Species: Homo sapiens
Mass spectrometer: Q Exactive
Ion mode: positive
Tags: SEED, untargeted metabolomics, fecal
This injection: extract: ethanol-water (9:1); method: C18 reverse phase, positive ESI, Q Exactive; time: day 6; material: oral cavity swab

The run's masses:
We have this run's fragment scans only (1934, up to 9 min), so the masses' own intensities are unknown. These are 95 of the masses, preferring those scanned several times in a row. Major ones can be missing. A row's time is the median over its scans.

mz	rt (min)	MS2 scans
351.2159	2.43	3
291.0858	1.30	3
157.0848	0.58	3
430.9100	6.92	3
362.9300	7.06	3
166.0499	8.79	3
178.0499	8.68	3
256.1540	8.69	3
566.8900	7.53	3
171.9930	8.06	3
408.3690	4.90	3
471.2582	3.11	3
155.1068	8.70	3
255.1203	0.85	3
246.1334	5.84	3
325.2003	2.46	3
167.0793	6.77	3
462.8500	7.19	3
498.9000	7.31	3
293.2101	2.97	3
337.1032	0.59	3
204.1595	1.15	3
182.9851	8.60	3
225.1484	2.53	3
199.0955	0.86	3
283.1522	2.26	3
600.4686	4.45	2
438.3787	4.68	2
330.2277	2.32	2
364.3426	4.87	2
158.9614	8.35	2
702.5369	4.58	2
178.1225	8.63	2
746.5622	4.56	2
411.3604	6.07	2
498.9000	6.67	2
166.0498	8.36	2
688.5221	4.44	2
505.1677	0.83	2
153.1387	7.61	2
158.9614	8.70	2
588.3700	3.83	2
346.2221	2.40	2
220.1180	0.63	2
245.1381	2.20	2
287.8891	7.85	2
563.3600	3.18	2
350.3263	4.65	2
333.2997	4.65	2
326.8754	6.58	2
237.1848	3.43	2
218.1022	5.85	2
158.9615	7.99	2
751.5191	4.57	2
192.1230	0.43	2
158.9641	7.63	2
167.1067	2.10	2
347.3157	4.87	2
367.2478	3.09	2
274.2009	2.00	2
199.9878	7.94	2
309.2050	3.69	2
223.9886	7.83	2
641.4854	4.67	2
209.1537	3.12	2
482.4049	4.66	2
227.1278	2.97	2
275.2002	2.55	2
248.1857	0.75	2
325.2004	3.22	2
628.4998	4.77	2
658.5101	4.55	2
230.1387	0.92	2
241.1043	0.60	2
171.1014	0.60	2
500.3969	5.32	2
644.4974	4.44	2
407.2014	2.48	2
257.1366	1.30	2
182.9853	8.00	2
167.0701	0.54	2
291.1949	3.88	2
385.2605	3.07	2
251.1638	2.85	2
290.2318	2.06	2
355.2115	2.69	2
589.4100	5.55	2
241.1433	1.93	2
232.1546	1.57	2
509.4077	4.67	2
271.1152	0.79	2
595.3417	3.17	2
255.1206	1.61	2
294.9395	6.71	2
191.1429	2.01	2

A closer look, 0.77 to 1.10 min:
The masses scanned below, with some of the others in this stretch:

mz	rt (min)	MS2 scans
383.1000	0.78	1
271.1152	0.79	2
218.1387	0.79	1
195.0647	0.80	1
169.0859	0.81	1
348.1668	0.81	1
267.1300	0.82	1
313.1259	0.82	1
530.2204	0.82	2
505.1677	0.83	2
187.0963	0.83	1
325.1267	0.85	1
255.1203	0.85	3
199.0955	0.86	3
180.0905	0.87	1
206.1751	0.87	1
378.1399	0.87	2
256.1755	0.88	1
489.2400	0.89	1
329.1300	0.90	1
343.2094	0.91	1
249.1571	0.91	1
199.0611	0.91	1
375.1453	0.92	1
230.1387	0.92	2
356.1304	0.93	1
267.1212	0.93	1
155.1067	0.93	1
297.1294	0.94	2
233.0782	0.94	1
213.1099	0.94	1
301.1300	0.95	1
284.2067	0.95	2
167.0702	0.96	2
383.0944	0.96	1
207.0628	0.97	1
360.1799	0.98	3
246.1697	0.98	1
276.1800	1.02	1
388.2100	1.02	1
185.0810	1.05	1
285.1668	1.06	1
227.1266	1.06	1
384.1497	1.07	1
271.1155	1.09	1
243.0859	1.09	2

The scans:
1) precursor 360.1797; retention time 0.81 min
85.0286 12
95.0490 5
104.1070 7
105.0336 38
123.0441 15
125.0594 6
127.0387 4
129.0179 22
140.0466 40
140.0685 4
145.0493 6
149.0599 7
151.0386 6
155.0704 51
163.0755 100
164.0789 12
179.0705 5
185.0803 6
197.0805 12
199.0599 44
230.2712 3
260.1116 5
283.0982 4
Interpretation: Best ion formula, uncertain: C20H26NO5+.
Peak assignments:
  85.0286 C4H5O2+
  95.0490 C6H7O+
  105.0336 C7H5O+
  123.0441 C7H7O2+
  125.0594 C7H9O2+
  129.0179 C5H5O4+
  140.0466 C7H8O3+•
  145.0493 C6H9O4+
  149.0599 C9H9O2+
  151.0386 C8H7O3+
  155.0704 C8H11O3+
  163.0755 C10H11O2+ (C10H15NO3 lost)
  179.0705 C10H11O3+ (C10H15NO2 lost)
  185.0803 C9H13O4+ (C11H13NO lost)
  197.0805 C10H13O4+ (C10H13NO lost)
  199.0599 C9H11O5+ (C11H15N lost)
Structure candidates for C20H22O5 [M+NH4]+, most likely first:
  Di(propylene glycol) dibenzoate, CC(COCC(C)OC(=O)c1ccccc1)OC(=O)c1ccccc1, p=0.31
  2-(2-benzoyloxypropoxy)propyl benzoate, CC(COC(=O)c1ccccc1)OCC(C)OC(=O)c1ccccc1, p=0.10
  3-(3-benzoyloxypropoxy)propyl benzoate, O=C(OCCCOCCCOC(=O)c1ccccc1)c1ccccc1, p=0.09
  2-(1-benzoyloxypropan-2-yloxy)propyl benzoate, CC(COC(=O)c1ccccc1)OC(C)COC(=O)c1ccccc1, p=0.04
  other, p=0.46

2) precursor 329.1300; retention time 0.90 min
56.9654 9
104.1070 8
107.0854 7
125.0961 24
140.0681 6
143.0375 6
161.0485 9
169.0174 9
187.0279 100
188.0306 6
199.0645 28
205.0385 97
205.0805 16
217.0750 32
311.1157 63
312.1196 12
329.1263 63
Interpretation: By mass alone: 107.0854 C8H11+, 104.1070 C5H14NO+.

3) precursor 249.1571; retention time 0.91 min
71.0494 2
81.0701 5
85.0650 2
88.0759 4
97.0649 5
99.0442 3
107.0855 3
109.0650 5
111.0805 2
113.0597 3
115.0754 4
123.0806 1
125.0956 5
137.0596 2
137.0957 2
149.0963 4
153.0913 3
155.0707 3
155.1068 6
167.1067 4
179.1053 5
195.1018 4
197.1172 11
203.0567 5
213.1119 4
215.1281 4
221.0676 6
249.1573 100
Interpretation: Best ion formula, uncertain: C12H22N2NaO2+. A better scan would help confirm this.
Peak assignments:
  71.0494 C4H7O+ (C8H15N2NaO lost)
  81.0701 C6H9+ (C6H13N2NaO2 lost)
  85.0650 C5H9O+ (C7H13N2NaO lost)
  88.0759 C4H10NO+ (C8H12NNaO lost)
  97.0649 C6H9O+ (C6H13N2NaO lost)
  99.0442 C5H7O2+ (C7H15N2Na lost)
  107.0855 C8H11+ (C4H11N2NaO2 lost)
  109.0650 C7H9O+ (C5H13N2NaO lost)
  111.0805 C7H11O+ (C5H11N2NaO lost)
  113.0597 C6H9O2+ (C6H13N2Na lost)
  115.0754 C6H11O2+ (C6H11N2Na lost)
  137.0596 C8H9O2+
  137.0957 C9H13O+ (C3H9N2NaO lost)
  149.0963 C10H13O+
  153.0913 C9H13O2+ (C3H9N2Na lost)
  155.1068 C9H15O2+ (C3H7N2Na lost)
  167.1067 C10H15O2+ (C2H7N2Na lost)
  249.1573 C12H22N2NaO2+ precursor

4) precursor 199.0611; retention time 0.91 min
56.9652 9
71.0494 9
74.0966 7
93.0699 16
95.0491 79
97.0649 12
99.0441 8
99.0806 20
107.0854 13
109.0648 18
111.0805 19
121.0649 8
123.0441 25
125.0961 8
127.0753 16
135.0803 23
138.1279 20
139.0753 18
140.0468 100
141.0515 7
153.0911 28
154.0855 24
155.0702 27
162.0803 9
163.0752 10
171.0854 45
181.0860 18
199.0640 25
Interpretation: Likely formula C9H10O5 ([M+H]+, ion C9H11O5+). A better scan would help confirm this.
Peak assignments:
  71.0494 C4H7O+ (C5H4O4 lost)
  93.0699 C7H9+ (C2H2O5 lost)
  95.0491 C6H7O+ (C3H4O4 lost)
  97.0649 C6H9O+ (C3H2O4 lost)
  99.0441 C5H7O2+ (C4H4O3 lost)
  99.0806 C6H11O+ (C3O4 lost)
  109.0648 C7H9O+ (C2H2O4 lost)
  111.0805 C7H11O+ (C2O4 lost)
  121.0649 C8H9O+ (CH2O4 lost)
  123.0441 C7H7O2+ (C2H4O3 lost)
  127.0753 C7H11O2+ (C2O3 lost)
  140.0468 C7H8O3+•
  155.0702 C8H11O3+ (CO2 lost)
Structure candidates for C9H10O5 [M+H]+, most likely first:
  Syringic acid, COc1cc(C(=O)O)cc(OC)c1O, p=0.24
  3-Hydroxy-4,5-dimethoxybenzoic acid, COc1cc(C(=O)O)cc(O)c1OC, p=0.11
  other, p=0.65

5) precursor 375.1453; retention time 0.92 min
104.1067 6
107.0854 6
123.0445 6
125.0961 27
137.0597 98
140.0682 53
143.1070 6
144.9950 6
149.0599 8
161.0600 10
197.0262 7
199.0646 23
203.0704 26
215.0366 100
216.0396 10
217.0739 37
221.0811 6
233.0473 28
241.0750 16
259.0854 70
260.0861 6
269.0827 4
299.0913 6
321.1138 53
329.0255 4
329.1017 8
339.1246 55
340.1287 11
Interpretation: Mass differences fit 2 H2O to 339.1246, 3 H2O to 321.1138. By mass alone: 143.1070 C8H15O2+, 123.0445 C7H7O2+, 107.0854 C8H11+, 104.1067 C5H14NO+. Formula candidates: C21H19N4O3+ 0.31.

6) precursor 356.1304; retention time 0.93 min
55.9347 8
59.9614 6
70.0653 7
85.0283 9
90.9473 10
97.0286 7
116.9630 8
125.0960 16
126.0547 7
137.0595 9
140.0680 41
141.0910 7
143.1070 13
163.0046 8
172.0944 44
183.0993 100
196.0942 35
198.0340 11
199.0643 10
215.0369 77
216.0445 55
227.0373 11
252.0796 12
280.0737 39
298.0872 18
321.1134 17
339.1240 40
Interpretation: Reads as iron adduct ion (FeC16H28O5+). A better scan would help confirm this.

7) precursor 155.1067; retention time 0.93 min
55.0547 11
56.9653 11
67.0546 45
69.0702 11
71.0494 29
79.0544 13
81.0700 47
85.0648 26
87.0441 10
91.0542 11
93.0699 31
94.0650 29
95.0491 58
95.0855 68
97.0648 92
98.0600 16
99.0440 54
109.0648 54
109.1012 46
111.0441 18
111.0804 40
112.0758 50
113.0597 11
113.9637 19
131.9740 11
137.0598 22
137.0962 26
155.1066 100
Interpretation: Likely formula C9H14O2 ([M+H]+, ion C9H15O2+).
Peak assignments:
  55.0547 C4H7+ (C5H8O2 lost)
  67.0546 C5H7+ (C4H8O2 lost)
  69.0702 C5H9+ (C4H6O2 lost)
  71.0494 C4H7O+ (C5H8O lost)
  79.0544 C6H7+ (C3H8O2 lost)
  81.0700 C6H9+ (C3H6O2 lost)
  85.0648 C5H9O+ (C4H6O lost)
  87.0441 C4H7O2+ (C5H8 lost)
  91.0542 C7H7+
  93.0699 C7H9+ (C2H6O2 lost)
  95.0491 C6H7O+ (C3H8O lost)
  95.0855 C7H11+ (C2H4O2 lost)
  97.0648 C6H9O+ (C3H6O lost)
  99.0440 C5H7O2+ (C4H8 lost)
  109.0648 C7H9O+ (C2H6O lost)
  109.1012 C8H13+ (CH2O2 lost)
  111.0441 C6H7O2+ (C3H8 lost)
  111.0804 C7H11O+ (C2H4O lost)
  113.0597 C6H9O2+ (C3H6 lost)
  137.0962 C9H13O+ (H2O lost)
  155.1066 C9H15O2+ precursor

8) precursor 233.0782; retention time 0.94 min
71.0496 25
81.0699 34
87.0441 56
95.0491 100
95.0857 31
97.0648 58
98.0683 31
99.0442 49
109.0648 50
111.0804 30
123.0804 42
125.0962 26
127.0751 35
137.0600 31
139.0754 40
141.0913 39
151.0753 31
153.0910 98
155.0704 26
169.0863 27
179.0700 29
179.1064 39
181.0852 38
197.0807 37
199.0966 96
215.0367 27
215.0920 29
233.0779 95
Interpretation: Best ion formula, uncertain: C11H14NaO4+. A better scan would help confirm this.
Peak assignments:
  71.0496 C4H7O+ (C7H7NaO3 lost)
  81.0699 C6H9+ (C5H5NaO4 lost)
  87.0441 C4H7O2+ (C7H7NaO2 lost)
  95.0491 C6H7O+ (C5H7NaO3 lost)
  95.0857 C7H11+ (C4H3NaO4 lost)
  97.0648 C6H9O+ (C5H5NaO3 lost)
  99.0442 C5H7O2+ (C6H7NaO2 lost)
  109.0648 C7H9O+ (C4H5NaO3 lost)
  111.0804 C7H11O+ (C4H3NaO3 lost)
  127.0751 C7H11O2+ (C4H3NaO2 lost)
  137.0600 C8H9O2+ (C3H5NaO2 lost)
  139.0754 C8H11O2+ (C3H3NaO2 lost)
  141.0913 C8H13O2+ (C3HNaO2 lost)
  151.0753 C9H11O2+ (C2H3NaO2 lost)
  153.0910 C9H13O2+ (C2HNaO2 lost)
  155.0704 C8H11O3+ (C3H3NaO lost)
  169.0863 C9H13O3+ (C2HNaO lost)
  179.0700 C10H11O3+ (CH3NaO lost)
  181.0852 C10H13O3+ (CHNaO lost)
  197.0807 C10H13O4+ (CHNa lost)
  233.0779 C11H14NaO4+ precursor

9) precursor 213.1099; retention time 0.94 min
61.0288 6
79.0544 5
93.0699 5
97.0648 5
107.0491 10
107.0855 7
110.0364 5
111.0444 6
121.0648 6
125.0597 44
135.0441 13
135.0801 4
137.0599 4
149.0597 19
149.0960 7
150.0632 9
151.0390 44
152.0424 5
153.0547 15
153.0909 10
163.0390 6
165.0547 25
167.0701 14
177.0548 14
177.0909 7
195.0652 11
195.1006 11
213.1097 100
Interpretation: Best ion formula, uncertain: C9H18NaO4+. The call may need more than this one scan.

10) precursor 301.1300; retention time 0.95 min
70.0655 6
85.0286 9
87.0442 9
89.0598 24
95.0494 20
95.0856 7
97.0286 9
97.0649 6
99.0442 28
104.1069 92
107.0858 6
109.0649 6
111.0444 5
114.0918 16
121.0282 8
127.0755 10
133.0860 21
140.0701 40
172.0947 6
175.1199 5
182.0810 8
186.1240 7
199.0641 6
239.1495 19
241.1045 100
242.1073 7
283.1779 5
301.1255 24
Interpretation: By mass alone: 127.0755 C7H11O2+, 114.0918 C6H12NO+, 111.0444 C6H7O2+, 109.0649 C7H9O+, 107.0858 C8H11+, 104.1069 C5H14NO+, 99.0442 C5H7O2+, 97.0649 C6H9O+, 97.0286 C5H5O2+, 95.0856 C7H11+, 95.0494 C6H7O+, 89.0598 C4H9O2+, 87.0442 C4H7O2+, 85.0286 C4H5O2+, 70.0655 C4H8N+. Often a marker: 104.1069 (choline), 89.0598 (polyethylene glycol unit); isomers are possible.

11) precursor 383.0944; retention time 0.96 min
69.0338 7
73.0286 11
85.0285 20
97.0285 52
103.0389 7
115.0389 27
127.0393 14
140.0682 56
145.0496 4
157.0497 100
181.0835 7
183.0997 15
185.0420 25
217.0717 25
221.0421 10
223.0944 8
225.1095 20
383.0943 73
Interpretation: Likely formula C15H20O10 ([M+Na]+, ion C15H20NaO10+).
Peak assignments:
  69.0338 C4H5O+
  73.0286 C3H5O2+
  85.0285 C4H5O2+
  97.0285 C5H5O2+
  103.0389 C4H7O3+
  115.0389 C5H7O3+
  127.0393 C6H7O3+
  145.0496 C6H9O4+
  157.0497 C7H9O4+
  181.0835 C8H14NaO3+
  183.0997 C8H16NaO3+ (C7H4O7 lost)
  185.0420 C6H10NaO5+ (C9H10O5 lost)
  217.0717 C9H13O6+ (C6H7NaO4 lost)
  221.0421 C9H10NaO5+ (C6H10O5 lost)
  223.0944 C10H16NaO4+ (C5H4O6 lost)
  383.0943 C15H20NaO10+ precursor

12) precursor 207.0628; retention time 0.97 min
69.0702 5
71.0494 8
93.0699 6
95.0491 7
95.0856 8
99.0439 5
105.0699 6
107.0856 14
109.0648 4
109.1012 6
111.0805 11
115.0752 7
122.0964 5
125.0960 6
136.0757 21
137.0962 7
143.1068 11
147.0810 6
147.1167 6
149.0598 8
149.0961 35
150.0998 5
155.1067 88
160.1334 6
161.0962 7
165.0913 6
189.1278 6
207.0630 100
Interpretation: Best ion formula, uncertain: C9H12NaO4+. Some main peaks are unassigned, so the spectrum may be mixed.

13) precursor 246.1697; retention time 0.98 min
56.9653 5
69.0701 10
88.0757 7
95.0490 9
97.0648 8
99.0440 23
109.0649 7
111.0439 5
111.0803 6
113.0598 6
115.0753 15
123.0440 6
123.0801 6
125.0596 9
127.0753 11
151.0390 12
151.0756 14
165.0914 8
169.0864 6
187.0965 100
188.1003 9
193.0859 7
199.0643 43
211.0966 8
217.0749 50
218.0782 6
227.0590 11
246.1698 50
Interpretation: Likely formula C12H24NO4 ([M]+, ion C12H24NO4+).
Peak assignments:
  69.0701 C5H9+ (C7H15NO4 lost)
  88.0757 C4H10NO+ (C8H14O3 lost)
  95.0490 C6H7O+
  97.0648 C6H9O+ (C6H15NO3 lost)
  99.0440 C5H7O2+ (C7H17NO2 lost)
  109.0649 C7H9O+
  111.0439 C6H7O2+
  111.0803 C7H11O+ (C5H13NO3 lost)
  113.0598 C6H9O2+ (C6H15NO2 lost)
  115.0753 C6H11O2+ (C6H13NO2 lost)
  123.0440 C7H7O2+
  125.0596 C7H9O2+
  127.0753 C7H11O2+ (C5H13NO2 lost)
  151.0756 C9H11O2+
  165.0914 C10H13O2+
  169.0864 C9H13O3+
  187.0965 C9H15O4+ (C3H9N lost)
  246.1698 C12H24NO4+ precursor
Structure candidates for C12H24NO4 [M]+, most likely first:
  2-(6-carboxyhexanoyloxy)ethyl-trimethylazanium, C[N+](C)(C)CCOC(=O)CCCCCC(=O)O (in silico), p=0.12
  other, p=0.88

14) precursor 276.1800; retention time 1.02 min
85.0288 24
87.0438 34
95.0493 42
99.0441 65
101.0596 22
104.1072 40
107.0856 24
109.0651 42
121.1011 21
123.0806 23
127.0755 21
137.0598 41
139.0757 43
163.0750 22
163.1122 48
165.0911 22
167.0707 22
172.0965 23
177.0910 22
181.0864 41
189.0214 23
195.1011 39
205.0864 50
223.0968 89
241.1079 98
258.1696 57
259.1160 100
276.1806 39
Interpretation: Ion formula C13H26NO5+; adduct and structure open. Another ion of the same compound would help confirm this.
Peak assignments:
  85.0288 C4H5O2+ (C9H21NO3 lost)
  87.0438 C4H7O2+ (C9H19NO3 lost)
  95.0493 C6H7O+
  99.0441 C5H7O2+ (C8H19NO3 lost)
  101.0596 C5H9O2+ (C8H17NO3 lost)
  104.1072 C5H14NO+ (C8H12O4 lost)
  107.0856 C8H11+
  109.0651 C7H9O+
  127.0755 C7H11O2+ (C6H15NO3 lost)
  137.0598 C8H9O2+
  139.0757 C8H11O2+
  163.0750 C10H11O2+
  163.1122 C11H15O+
  165.0911 C10H13O2+
  172.0965 C8H14NO3+ (C5H12O2 lost)
  177.0910 C11H13O2+
  181.0864 C10H13O3+
  195.1011 C11H15O3+
  258.1696 C13H24NO4+ (H2O lost)
  276.1806 C13H26NO5+ precursor

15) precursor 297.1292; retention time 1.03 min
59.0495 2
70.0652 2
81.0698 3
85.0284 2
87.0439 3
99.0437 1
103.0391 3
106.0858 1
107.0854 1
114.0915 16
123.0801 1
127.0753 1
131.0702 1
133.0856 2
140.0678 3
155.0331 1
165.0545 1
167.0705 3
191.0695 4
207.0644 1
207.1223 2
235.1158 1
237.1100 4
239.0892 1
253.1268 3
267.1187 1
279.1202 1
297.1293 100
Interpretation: Formula candidates: C10H21N2O8+ 0.68. Top candidate: [M+H]+ of C10H20N2O8. Assuming C10H21N2O8+: assigned product ions: 279.1202 C10H19N2O7+, 267.1187 C9H19N2O7+, 207.1223 C9H19O5+, 167.0705 C9H11O3+, 165.0545 C9H9O3+, 155.0331 C7H7O4+, 131.0702 C6H11O3+, 127.0753 C7H11O2+, 114.0915 C6H12NO+, 107.0854 C8H11+, 106.0858 C4H12NO2+, 103.0391 C4H7O3+, 99.0437 C5H7O2+, 87.0439 C4H7O2+, 85.0284 C4H5O2+, 81.0698 C6H9+, 70.0652 C4H8N+, 59.0495 C3H7O+.

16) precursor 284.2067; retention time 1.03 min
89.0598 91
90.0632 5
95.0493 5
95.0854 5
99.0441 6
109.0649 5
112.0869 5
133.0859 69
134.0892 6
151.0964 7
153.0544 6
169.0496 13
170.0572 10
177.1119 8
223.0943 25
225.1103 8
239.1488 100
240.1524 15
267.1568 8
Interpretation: [M+NH4]+ of C12H26O6; best candidate, uncertain: 3,6,9,12,15-Pentaoxaheptadecan-1-ol, CCOCCOCCOCCOCCOCCO.
Peak assignments:
  89.0598 C4H9O2+
  95.0493 C6H7O+
  95.0854 C7H11+
  99.0441 C5H7O2+
  109.0649 C7H9O+
  151.0964 C6H15O4+ (C6H15NO2 lost)
  239.1488 C10H23O6+ (C2H7N lost)
Structure candidates for C12H26O6 [M+NH4]+, most likely first:
  3,6,9,12,15-Pentaoxaheptadecan-1-ol, CCOCCOCCOCCOCCOCCO, p=0.51
  other, p=0.49

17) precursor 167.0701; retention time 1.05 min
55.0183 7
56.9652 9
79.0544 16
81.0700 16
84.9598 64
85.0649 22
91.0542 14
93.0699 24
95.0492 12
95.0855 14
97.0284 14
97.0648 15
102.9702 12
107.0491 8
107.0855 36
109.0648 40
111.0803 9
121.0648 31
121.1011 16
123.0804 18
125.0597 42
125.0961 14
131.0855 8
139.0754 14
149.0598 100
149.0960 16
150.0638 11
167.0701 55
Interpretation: Likely formula C9H10O3 ([M+H]+, ion C9H11O3+).
Peak assignments:
  55.0183 C3H3O+ (C6H8O2 lost)
  79.0544 C6H7+ (C3H4O3 lost)
  81.0700 C6H9+ (C3H2O3 lost)
  85.0649 C5H9O+ (C4H2O2 lost)
  91.0542 C7H7+ (C2H4O3 lost)
  93.0699 C7H9+ (C2H2O3 lost)
  95.0492 C6H7O+ (C3H4O2 lost)
  95.0855 C7H11+ (C2O3 lost)
  97.0284 C5H5O2+ (C4H6O lost)
  97.0648 C6H9O+ (C3H2O2 lost)
  107.0491 C7H7O+ (C2H4O2 lost)
  109.0648 C7H9O+ (C2H2O2 lost)
  111.0803 C7H11O+ (C2O2 lost)
  121.0648 C8H9O+ (CH2O2 lost)
  125.0597 C7H9O2+ (C2H2O lost)
  139.0754 C8H11O2+ (CO lost)
  149.0598 C9H9O2+ (H2O lost)
  167.0701 C9H11O3+ precursor
Structure candidates for C9H10O3 [M+H]+, most likely first:
  3-phenyllactic acid, O=C(O)C(O)Cc1ccccc1, p=0.06
  3-[5-(hydroxymethyl)furan-2-yl]-2-methylprop-2-enal, CC(C=O)=Cc1ccc(CO)o1, p=0.04
  other, p=0.90

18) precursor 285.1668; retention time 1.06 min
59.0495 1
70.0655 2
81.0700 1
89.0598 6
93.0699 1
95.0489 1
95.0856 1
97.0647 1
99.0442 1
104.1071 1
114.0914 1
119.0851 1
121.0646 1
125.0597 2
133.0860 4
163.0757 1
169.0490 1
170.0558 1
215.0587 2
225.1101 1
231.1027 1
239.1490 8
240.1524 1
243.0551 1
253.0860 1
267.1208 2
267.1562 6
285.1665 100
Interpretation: Mass differences fit H2O to 267.1562. Formula candidates: C11H21N6O3+ 0.80. Top candidate: [M+H]+ of C11H20N6O3. Assuming C11H21N6O3+: assigned product ions: 267.1562 C11H19N6O2+, 225.1101 C8H13N6O2+, 170.0558 C6H8N3O3+, 125.0597 C7H9O2+, 114.0914 C6H12NO+, 104.1071 C5H14NO+, 99.0442 C5H7O2+, 97.0647 C6H9O+, 95.0856 C7H11+, 95.0489 C6H7O+, 93.0699 C7H9+, 81.0700 C6H9+, 70.0655 C4H8N+, 59.0495 C3H7O+.

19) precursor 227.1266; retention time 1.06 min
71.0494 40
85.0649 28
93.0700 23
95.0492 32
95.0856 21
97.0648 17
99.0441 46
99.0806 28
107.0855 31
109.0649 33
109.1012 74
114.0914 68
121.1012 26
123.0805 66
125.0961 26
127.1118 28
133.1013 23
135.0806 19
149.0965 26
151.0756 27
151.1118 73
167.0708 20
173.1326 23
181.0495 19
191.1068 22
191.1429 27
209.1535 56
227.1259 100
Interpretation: Mass differences fit 2 H2O to 191.1068, C5H8O4 to 95.0856. By mass alone: 173.1326 C13H17+, 151.1118 C10H15O+, 149.0965 C10H13O+, 127.1118 C8H15O+, 109.1012 C8H13+, 109.0649 C7H9O+, 107.0855 C8H11+, 99.0806 C6H11O+, 95.0856 C7H11+, 93.0700 C7H9+, 85.0649 C5H9O+, 71.0494 C4H7O+.

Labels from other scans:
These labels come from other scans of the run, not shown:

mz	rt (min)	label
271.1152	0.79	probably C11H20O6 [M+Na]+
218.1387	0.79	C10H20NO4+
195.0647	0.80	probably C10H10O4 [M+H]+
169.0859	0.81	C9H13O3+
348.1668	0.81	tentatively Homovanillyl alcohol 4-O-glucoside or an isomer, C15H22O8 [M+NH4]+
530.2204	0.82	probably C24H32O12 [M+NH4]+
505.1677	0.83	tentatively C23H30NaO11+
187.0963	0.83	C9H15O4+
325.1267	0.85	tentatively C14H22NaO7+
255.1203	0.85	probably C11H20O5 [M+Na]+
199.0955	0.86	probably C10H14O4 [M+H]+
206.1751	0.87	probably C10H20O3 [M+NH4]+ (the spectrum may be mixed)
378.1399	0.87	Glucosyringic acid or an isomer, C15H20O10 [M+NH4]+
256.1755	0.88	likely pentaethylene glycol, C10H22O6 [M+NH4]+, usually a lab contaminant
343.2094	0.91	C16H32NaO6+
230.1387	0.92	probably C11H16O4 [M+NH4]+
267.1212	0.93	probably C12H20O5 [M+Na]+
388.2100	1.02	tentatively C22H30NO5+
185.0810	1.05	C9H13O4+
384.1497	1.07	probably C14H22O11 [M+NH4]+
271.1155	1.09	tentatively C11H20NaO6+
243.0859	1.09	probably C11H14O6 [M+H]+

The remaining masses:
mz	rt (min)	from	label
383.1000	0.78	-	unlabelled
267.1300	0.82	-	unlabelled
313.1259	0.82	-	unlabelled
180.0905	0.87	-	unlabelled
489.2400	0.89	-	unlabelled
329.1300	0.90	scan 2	unlabelled
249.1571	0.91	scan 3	tentatively C12H22N2NaO2+
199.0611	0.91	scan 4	probably C9H10O5 [M+H]+
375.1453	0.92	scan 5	unlabelled
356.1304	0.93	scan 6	probably an iron adduct ion
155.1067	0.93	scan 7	probably C9H14O2 [M+H]+
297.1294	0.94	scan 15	unlabelled
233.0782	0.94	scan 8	tentatively C11H14NaO4+
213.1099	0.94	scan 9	tentatively C9H18NaO4+
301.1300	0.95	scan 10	unlabelled
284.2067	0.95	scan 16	tentatively 3,6,9,12,15-Pentaoxaheptadecan-1-ol, C12H26O6 [M+NH4]+, usually a lab contaminant
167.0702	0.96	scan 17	probably C9H10O3 [M+H]+
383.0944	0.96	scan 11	probably C15H20O10 [M+Na]+
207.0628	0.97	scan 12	tentatively C9H12NaO4+ (the spectrum may be mixed)
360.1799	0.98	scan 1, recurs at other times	tentatively C20H26NO5+ (perhaps background, or a peak's tail)
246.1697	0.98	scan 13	probably C12H24NO4 [M]+
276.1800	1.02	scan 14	probably C13H26NO5+
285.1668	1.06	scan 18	unlabelled
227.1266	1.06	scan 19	unlabelled